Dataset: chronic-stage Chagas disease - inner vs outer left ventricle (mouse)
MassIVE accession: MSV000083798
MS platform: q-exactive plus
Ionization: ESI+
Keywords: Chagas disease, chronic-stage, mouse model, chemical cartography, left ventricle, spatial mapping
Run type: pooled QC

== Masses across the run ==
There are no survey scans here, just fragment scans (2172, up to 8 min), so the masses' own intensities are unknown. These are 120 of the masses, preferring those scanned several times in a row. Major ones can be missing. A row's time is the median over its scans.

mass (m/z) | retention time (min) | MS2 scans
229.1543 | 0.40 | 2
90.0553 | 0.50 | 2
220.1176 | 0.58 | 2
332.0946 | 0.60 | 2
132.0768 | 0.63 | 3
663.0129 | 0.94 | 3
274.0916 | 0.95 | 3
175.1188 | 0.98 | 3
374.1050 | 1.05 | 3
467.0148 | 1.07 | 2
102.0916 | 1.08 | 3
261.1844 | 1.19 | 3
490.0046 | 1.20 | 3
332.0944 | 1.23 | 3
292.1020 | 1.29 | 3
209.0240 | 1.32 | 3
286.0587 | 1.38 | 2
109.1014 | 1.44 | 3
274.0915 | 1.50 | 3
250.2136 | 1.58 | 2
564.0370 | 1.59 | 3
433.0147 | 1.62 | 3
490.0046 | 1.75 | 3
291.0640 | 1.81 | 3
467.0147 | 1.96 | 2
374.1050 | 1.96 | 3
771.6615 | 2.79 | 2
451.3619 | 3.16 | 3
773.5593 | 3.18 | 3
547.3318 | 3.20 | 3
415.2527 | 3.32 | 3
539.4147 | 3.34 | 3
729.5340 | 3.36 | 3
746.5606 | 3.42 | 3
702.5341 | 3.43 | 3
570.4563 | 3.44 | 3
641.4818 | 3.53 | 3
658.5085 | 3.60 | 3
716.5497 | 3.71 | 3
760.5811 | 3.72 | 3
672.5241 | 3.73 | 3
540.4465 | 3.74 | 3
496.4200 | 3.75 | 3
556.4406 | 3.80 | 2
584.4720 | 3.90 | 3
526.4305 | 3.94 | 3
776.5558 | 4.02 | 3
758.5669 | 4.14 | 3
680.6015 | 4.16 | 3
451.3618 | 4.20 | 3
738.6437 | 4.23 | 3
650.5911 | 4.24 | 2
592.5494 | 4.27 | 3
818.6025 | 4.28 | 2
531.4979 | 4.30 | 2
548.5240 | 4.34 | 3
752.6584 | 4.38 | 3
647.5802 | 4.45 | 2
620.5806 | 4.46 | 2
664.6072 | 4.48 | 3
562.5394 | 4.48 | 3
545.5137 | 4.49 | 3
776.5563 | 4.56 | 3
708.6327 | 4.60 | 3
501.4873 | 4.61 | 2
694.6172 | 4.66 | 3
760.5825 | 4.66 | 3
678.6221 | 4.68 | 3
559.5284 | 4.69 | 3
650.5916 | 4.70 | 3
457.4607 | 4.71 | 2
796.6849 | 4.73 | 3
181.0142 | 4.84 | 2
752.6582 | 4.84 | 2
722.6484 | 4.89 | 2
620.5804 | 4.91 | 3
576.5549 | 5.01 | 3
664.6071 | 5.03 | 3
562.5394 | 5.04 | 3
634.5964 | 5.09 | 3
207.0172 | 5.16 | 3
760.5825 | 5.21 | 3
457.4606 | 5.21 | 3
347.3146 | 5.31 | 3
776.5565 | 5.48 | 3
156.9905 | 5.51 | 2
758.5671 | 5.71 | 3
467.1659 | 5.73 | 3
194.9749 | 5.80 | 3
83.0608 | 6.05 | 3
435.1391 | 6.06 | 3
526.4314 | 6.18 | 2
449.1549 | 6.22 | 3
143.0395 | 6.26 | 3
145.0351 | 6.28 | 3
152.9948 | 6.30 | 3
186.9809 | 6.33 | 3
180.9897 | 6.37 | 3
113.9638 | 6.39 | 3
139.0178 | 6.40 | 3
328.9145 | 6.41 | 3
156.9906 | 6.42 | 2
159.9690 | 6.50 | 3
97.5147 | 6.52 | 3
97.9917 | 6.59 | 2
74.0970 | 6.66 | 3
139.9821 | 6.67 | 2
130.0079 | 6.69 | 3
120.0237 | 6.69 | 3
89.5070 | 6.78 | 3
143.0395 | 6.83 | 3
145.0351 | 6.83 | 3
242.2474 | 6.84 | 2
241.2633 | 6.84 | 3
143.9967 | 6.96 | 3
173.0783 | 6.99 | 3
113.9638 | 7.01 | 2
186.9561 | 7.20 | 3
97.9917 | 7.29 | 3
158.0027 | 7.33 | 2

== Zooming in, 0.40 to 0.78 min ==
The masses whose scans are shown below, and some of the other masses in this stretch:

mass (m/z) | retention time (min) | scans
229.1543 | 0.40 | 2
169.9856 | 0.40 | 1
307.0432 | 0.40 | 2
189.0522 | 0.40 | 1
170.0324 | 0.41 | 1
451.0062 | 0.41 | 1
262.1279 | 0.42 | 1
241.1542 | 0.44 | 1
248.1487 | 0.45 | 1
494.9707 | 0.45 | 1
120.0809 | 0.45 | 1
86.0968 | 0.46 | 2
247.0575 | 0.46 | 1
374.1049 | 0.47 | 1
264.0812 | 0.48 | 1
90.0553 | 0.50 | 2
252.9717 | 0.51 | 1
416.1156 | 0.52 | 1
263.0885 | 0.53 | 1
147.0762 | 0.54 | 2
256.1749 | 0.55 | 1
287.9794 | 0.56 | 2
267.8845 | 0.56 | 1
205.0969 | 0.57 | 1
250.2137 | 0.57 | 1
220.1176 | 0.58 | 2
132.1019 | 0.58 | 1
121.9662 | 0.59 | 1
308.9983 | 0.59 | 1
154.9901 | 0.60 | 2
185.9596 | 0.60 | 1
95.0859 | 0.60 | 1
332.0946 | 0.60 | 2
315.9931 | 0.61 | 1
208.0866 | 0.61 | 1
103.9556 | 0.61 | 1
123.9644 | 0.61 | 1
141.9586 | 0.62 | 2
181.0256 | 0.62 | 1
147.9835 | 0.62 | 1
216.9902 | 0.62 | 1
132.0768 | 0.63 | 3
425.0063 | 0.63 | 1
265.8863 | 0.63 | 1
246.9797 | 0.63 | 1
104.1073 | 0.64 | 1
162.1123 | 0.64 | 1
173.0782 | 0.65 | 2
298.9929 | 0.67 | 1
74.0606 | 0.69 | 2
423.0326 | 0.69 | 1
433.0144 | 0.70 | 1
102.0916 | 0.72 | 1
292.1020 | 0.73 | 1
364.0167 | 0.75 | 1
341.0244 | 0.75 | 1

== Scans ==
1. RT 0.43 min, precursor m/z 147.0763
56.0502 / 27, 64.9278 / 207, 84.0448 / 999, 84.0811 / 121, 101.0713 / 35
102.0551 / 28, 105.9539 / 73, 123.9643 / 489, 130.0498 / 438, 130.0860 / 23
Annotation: [M+H]+ of C5H10N2O3: Glutamine, NC(=O)CCC(N)C(=O)O.
Ranked candidates for C5H10N2O3 [M+H]+: Glutamine, NC(=O)CCC(N)C(=O)O (0.93); none of these (0.07)
Peaks: m/z 130.0498 C5H8NO3+; m/z 84.0448 C4H6NO+

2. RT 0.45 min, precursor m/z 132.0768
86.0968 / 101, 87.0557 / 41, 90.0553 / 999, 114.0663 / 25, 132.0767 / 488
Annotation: Likely Creatine, CN(CC(=O)O)C(=N)N (C4H9N3O2, [M+H]+).
Ranked candidates for C4H9N3O2 [M+H]+: Creatine, CN(CC(=O)O)C(=N)N (0.89); none of these (0.11)
Peaks: m/z 132.0767 precursor; m/z 90.0553 C3H8NO2+; m/z 87.0557 C3H7N2O+

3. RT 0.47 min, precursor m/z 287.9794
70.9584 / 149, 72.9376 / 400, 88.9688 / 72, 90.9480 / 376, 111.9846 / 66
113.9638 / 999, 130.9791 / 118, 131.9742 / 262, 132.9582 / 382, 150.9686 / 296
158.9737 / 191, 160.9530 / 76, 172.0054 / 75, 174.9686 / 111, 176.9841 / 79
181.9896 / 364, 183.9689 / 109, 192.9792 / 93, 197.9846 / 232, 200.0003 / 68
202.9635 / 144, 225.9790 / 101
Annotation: Reads as inorganic or metal-containing ion.

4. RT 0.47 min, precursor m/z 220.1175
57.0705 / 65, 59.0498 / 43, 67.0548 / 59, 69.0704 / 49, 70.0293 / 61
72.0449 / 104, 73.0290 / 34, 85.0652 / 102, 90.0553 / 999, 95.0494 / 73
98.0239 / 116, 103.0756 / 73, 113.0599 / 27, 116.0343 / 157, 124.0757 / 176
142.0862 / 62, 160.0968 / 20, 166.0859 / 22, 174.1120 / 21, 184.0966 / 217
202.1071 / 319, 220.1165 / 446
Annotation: Neutral formula C9H17NO5 ([M+H]+); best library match pantothenic acid, SMILES CC(C)(CO)C(O)C(=O)NCCC(=O)O.
Peaks: m/z 220.1165 precursor; m/z 202.1071 C9H16NO4+; m/z 184.0966 C9H14NO3+; m/z 174.1120 C8H16NO3+; m/z 166.0859 C9H12NO2+; m/z 160.0968 C7H14NO3+ (*CNC(=O)C(O)C(C)(C)CO); m/z 142.0862 C7H12NO2+; m/z 124.0757 C7H10NO+; m/z 116.0343 C4H6NO3+ (*C(=O)NCCC(=O)O); m/z 113.0599 C6H9O2+; m/z 103.0756 C5H11O2+ (*C(O)C(C)(C)CO); m/z 98.0239 C4H4NO2+; m/z 95.0494 C6H7O+; m/z 90.0553 C3H8NO2+; m/z 85.0652 C5H9O+; m/z 73.0290 C3H5O2+; m/z 72.0449 C3H6NO+; m/z 70.0293 C3H4NO+; m/z 69.0704 C5H9+; m/z 67.0548 C5H7+; m/z 59.0498 C3H7O+; m/z 57.0705 C4H9+

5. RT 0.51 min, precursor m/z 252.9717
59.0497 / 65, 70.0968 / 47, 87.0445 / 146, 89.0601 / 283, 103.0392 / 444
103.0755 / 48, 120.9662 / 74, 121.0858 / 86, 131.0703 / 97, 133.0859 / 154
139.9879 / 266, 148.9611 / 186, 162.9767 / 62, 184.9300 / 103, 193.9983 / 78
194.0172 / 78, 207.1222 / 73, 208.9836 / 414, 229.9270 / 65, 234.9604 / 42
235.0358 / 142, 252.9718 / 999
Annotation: Composition C4H7NaO9P+; not identified further. A better scan would help confirm this.

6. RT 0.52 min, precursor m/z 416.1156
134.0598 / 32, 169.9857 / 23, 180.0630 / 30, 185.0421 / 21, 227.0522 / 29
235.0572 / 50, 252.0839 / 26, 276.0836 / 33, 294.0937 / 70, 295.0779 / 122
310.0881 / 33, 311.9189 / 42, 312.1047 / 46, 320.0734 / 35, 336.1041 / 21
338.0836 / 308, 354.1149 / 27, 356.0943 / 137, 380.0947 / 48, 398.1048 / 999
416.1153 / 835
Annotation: Likely formula C15H23NO11 ([M+Na]+, ion C15H23NNaO11+).
Ranked candidates for C15H23NO11 [M+Na]+: CC(=O)NC1C(O)CC(O)(C(=O)O)OC1C(O)C(COC(C)=O)OC(C)=O (0.16); CC(=O)NC1C(O)CC(O)(C(=O)O)OC1C(OC(C)=O)C(O)COC(C)=O (0.10); none of these (0.74)
Peaks: m/z 416.1153 precursor; m/z 398.1048 C15H21NNaO10+; m/z 356.0943 C13H19NNaO9+; m/z 338.0836 C13H17NNaO8+; m/z 312.1047 C12H19NNaO7+; m/z 295.0779 C12H16NaO7+; m/z 235.0572 C10H12NaO5+

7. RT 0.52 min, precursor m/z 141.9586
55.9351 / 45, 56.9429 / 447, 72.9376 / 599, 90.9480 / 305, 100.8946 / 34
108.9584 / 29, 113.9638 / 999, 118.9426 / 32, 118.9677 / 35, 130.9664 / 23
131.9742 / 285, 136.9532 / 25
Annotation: Reads as inorganic or metal-containing ion.

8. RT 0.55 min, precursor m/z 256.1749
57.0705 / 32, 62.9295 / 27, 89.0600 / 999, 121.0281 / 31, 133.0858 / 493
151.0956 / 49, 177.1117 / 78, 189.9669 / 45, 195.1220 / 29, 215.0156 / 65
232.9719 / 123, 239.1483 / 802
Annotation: [M+NH4]+ of C10H22O6: pentaethylene glycol, OCCOCCOCCOCCOCCO.
Ranked candidates for C10H22O6 [M+NH4]+: pentaethylene glycol, OCCOCCOCCOCCOCCO (0.90); none of these (0.10)
Peaks: m/z 239.1483 C10H23O6+; m/z 177.1117 C8H17O4+ (*CCOCCOCCOCCO); m/z 89.0600 C4H9O2+ (*CCOCCO)

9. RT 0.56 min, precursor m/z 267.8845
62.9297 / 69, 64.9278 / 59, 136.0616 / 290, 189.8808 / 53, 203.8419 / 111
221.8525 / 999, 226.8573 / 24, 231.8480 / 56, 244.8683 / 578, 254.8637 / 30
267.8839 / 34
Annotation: Reads as inorganic or metal-containing ion.

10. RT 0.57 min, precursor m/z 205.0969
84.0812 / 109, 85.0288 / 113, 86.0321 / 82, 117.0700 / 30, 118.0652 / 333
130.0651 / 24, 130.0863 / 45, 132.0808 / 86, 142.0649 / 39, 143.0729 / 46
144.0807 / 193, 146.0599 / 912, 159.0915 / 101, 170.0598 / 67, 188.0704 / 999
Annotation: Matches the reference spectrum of Tryptophan. Formula C11H12N2O2, ion [M+H]+, structure c1(CC(N)C(=O)O)c[nH]c2ccccc12.
Peaks: m/z 188.0704 C11H10NO2+; m/z 170.0598 C11H8NO+; m/z 159.0915 C10H11N2+ tryptophan immonium; m/z 146.0599 C9H8NO+; m/z 144.0807 C10H10N+; m/z 142.0649 C10H8N+; m/z 132.0808 C9H10N+ (*Cc1c[nH]c2ccccc12); m/z 130.0651 C9H8N+ indolylmethyl (quinolinium); m/z 118.0652 C8H8N+ (*c1c[nH]c2ccccc12); m/z 117.0700 C9H9+

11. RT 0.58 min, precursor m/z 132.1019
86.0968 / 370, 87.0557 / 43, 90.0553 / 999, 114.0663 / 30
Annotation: Likely formula C6H13NO2 ([M+H]+, ion C6H14NO2+).
Ranked candidates for C6H13NO2 [M+H]+: 2-(propan-2-ylamino)propanoic acid, CC(C)NC(C)C(=O)O (0.06); Leucine, CC(C)CC(N)C(=O)O (0.05); none of these (0.89)
Peaks: m/z 90.0553 C3H8NO2+; m/z 86.0968 C5H12N+

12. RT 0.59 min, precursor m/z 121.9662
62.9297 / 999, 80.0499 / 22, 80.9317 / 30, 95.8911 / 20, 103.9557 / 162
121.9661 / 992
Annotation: Reads as inorganic or metal-containing ion.

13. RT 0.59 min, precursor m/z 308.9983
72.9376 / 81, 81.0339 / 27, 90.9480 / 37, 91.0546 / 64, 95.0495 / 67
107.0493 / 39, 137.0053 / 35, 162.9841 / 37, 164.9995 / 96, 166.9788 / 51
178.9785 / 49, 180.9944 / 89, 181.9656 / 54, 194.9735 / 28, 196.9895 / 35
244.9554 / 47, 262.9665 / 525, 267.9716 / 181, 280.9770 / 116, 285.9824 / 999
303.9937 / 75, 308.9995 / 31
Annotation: Reads as inorganic or metal-containing ion.

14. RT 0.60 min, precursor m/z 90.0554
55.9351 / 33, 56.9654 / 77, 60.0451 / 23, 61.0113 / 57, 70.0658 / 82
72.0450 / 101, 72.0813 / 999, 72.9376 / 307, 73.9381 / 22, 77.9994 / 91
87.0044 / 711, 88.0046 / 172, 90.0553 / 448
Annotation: Losses from the precursor: H2O to 72.0450. Fragments with one fitting formula: 72.0450 C3H6NO+. No formula scored well. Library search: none.

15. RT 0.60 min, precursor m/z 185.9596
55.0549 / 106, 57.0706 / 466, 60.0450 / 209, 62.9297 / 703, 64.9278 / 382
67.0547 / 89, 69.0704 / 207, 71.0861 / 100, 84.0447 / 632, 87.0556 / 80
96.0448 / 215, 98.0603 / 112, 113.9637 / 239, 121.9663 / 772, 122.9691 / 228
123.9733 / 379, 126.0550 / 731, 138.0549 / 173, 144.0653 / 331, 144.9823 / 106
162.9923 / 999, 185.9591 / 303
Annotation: No formula scored well. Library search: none.

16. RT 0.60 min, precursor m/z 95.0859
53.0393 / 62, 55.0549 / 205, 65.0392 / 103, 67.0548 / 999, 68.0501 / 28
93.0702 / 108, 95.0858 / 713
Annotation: Composition C7H11+; not identified further.
Peaks: m/z 95.0858 precursor; m/z 67.0548 C5H7+; m/z 65.0392 C5H5+; m/z 55.0549 C4H7+; m/z 53.0393 C4H5+

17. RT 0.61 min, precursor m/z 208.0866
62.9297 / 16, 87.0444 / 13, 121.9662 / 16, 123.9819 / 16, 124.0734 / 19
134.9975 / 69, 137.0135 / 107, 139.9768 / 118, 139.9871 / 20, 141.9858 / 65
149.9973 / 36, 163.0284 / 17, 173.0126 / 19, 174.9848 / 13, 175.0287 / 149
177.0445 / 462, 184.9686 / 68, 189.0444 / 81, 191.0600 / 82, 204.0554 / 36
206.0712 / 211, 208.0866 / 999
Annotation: Losses from the precursor: NH3 to 191.0600, CH5N to 177.0445. Tentative formulas, best first: C13H10N3+ 0.77. Top candidate: [M+H]+ of C13H9N3. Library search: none.

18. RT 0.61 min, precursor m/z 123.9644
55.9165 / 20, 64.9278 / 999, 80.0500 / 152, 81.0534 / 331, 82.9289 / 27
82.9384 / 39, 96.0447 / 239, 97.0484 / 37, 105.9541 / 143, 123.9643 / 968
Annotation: Losses from the precursor: H2O to 105.9541. No formula scored well. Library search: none.

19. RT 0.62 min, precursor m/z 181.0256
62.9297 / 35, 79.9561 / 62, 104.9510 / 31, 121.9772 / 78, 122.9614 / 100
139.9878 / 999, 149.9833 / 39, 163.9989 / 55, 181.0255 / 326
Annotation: Tentative formulas, best first: C5H10O5P+ 0.51. Top candidate: [M+H]+ of C5H9O5P. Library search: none.

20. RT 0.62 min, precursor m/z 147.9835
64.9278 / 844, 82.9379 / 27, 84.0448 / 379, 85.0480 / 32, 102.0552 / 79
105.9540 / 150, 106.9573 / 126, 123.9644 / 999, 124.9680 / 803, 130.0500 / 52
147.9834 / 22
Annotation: Reads as inorganic or metal-containing ion.

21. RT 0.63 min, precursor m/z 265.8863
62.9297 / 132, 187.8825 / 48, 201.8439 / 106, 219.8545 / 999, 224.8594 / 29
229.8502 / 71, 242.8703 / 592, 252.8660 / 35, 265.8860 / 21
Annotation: Reads as inorganic or metal-containing ion.

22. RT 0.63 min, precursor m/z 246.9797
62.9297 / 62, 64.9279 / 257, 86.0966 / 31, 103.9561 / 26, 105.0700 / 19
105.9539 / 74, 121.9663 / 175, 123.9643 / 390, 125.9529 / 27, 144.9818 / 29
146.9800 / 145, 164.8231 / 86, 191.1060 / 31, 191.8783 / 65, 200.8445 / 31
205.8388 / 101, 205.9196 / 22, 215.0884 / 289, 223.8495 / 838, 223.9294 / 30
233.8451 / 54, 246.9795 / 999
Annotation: Reads as inorganic or metal-containing ion.

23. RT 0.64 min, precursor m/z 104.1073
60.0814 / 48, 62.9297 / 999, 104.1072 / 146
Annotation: Composition C5H14NO+; not identified further. Much of the strong signal is not assigned to this ion.

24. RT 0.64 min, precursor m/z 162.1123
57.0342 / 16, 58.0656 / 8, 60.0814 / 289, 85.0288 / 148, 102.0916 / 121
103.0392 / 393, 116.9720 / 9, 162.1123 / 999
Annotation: Composition C7H16NO3+; not identified further.
Peaks: m/z 162.1123 precursor; m/z 103.0392 C4H7O3+; m/z 102.0916 C5H12NO+; m/z 85.0288 C4H5O2+; m/z 60.0814 C3H10N+

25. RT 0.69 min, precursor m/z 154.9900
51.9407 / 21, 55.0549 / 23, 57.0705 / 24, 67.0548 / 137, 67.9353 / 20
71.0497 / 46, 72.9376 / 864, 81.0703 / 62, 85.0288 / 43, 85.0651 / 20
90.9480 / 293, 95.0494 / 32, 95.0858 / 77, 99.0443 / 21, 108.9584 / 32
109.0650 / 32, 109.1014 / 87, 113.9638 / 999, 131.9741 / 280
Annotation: Reads as inorganic or metal-containing ion.

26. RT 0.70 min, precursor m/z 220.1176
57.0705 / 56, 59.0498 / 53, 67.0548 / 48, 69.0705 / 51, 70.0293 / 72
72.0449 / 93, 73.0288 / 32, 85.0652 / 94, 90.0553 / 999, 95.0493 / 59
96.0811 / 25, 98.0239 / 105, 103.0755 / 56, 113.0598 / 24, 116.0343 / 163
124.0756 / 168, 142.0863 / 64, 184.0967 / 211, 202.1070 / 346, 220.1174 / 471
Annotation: Level 2: pantothenic acid | C9H17NO5 | [M+H]+ | CC(C)(CO)C(O)C(=O)NCCC(=O)O.
Peaks: m/z 220.1174 precursor; m/z 202.1070 C9H16NO4+; m/z 184.0967 C9H14NO3+; m/z 142.0863 C7H12NO2+; m/z 124.0756 C7H10NO+; m/z 116.0343 C4H6NO3+ (*C(=O)NCCC(=O)O); m/z 113.0598 C6H9O2+; m/z 103.0755 C5H11O2+ (*C(O)C(C)(C)CO); m/z 98.0239 C4H4NO2+; m/z 95.0493 C6H7O+; m/z 90.0553 C3H8NO2+; m/z 85.0652 C5H9O+; m/z 73.0288 C3H5O2+; m/z 72.0449 C3H6NO+; m/z 70.0293 C3H4NO+; m/z 69.0705 C5H9+; m/z 67.0548 C5H7+; m/z 59.0498 C3H7O+; m/z 57.0705 C4H9+

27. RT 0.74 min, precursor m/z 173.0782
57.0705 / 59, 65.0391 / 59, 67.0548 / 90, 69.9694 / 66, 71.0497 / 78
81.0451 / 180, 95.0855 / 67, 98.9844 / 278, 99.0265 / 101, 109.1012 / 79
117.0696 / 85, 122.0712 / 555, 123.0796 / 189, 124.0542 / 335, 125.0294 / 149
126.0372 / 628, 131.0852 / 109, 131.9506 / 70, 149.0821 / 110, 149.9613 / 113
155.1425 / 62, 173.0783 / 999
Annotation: Composition C6H14NaO4+; not identified further. Another ion of the same compound would help confirm this. Much of the strong signal is not assigned to this ion.

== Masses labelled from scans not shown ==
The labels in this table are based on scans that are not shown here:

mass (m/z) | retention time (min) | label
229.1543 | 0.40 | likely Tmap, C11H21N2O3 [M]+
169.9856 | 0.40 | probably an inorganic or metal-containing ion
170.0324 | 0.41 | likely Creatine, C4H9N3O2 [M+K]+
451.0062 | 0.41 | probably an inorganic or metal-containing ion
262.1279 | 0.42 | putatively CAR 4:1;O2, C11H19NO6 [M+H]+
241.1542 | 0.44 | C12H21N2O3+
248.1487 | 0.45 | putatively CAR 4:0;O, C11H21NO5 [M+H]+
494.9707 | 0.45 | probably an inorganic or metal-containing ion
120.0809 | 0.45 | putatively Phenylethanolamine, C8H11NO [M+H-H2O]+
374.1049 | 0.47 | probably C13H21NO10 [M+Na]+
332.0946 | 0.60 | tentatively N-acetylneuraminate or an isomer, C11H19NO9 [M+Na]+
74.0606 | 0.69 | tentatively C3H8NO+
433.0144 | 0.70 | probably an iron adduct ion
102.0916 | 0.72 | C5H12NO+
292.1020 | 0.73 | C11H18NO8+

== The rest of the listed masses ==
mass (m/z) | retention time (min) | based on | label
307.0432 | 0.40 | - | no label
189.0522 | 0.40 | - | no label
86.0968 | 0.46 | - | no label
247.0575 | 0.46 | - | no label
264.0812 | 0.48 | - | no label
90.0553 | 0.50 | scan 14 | no label
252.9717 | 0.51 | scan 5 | probably C4H7NaO9P+
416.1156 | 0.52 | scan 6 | probably C15H23NO11 [M+Na]+
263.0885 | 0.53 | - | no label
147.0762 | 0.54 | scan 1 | Glutamine, C5H10N2O3 [M+H]+
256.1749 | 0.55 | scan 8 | pentaethylene glycol, C10H22O6 [M+NH4]+, usually a lab contaminant
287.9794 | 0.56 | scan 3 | probably an inorganic or metal-containing ion
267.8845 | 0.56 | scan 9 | probably an inorganic or metal-containing ion
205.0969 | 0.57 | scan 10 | putatively Tryptophan, C11H12N2O2 [M+H]+
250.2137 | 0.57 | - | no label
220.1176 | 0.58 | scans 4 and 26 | putatively pantothenic acid, C9H17NO5 [M+H]+
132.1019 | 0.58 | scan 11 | probably C6H13NO2 [M+H]+
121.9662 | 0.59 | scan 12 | probably an inorganic or metal-containing ion
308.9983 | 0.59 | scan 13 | probably an inorganic or metal-containing ion
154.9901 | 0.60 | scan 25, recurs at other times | probably an inorganic or metal-containing ion (perhaps background, or a peak's tail)
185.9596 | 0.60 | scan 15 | no label
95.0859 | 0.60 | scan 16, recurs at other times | C7H11+ (perhaps background, or a peak's tail)
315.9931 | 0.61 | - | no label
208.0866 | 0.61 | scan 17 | no label
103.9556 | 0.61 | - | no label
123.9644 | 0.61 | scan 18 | no label
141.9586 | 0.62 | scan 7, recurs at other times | probably an inorganic or metal-containing ion (perhaps background, or a peak's tail)
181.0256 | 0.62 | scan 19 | no label
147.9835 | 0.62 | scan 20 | probably an inorganic or metal-containing ion
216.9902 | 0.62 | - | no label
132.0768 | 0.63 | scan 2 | likely Creatine, C4H9N3O2 [M+H]+
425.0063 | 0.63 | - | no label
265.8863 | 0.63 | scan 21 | probably an inorganic or metal-containing ion
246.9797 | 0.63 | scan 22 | probably an inorganic or metal-containing ion
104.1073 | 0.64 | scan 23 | probably C5H14NO+ (the spectrum may be mixed)
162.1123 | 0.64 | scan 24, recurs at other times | C7H16NO3+ (perhaps background, or a peak's tail)
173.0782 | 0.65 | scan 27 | probably C6H14NaO4+ (the spectrum may be mixed)
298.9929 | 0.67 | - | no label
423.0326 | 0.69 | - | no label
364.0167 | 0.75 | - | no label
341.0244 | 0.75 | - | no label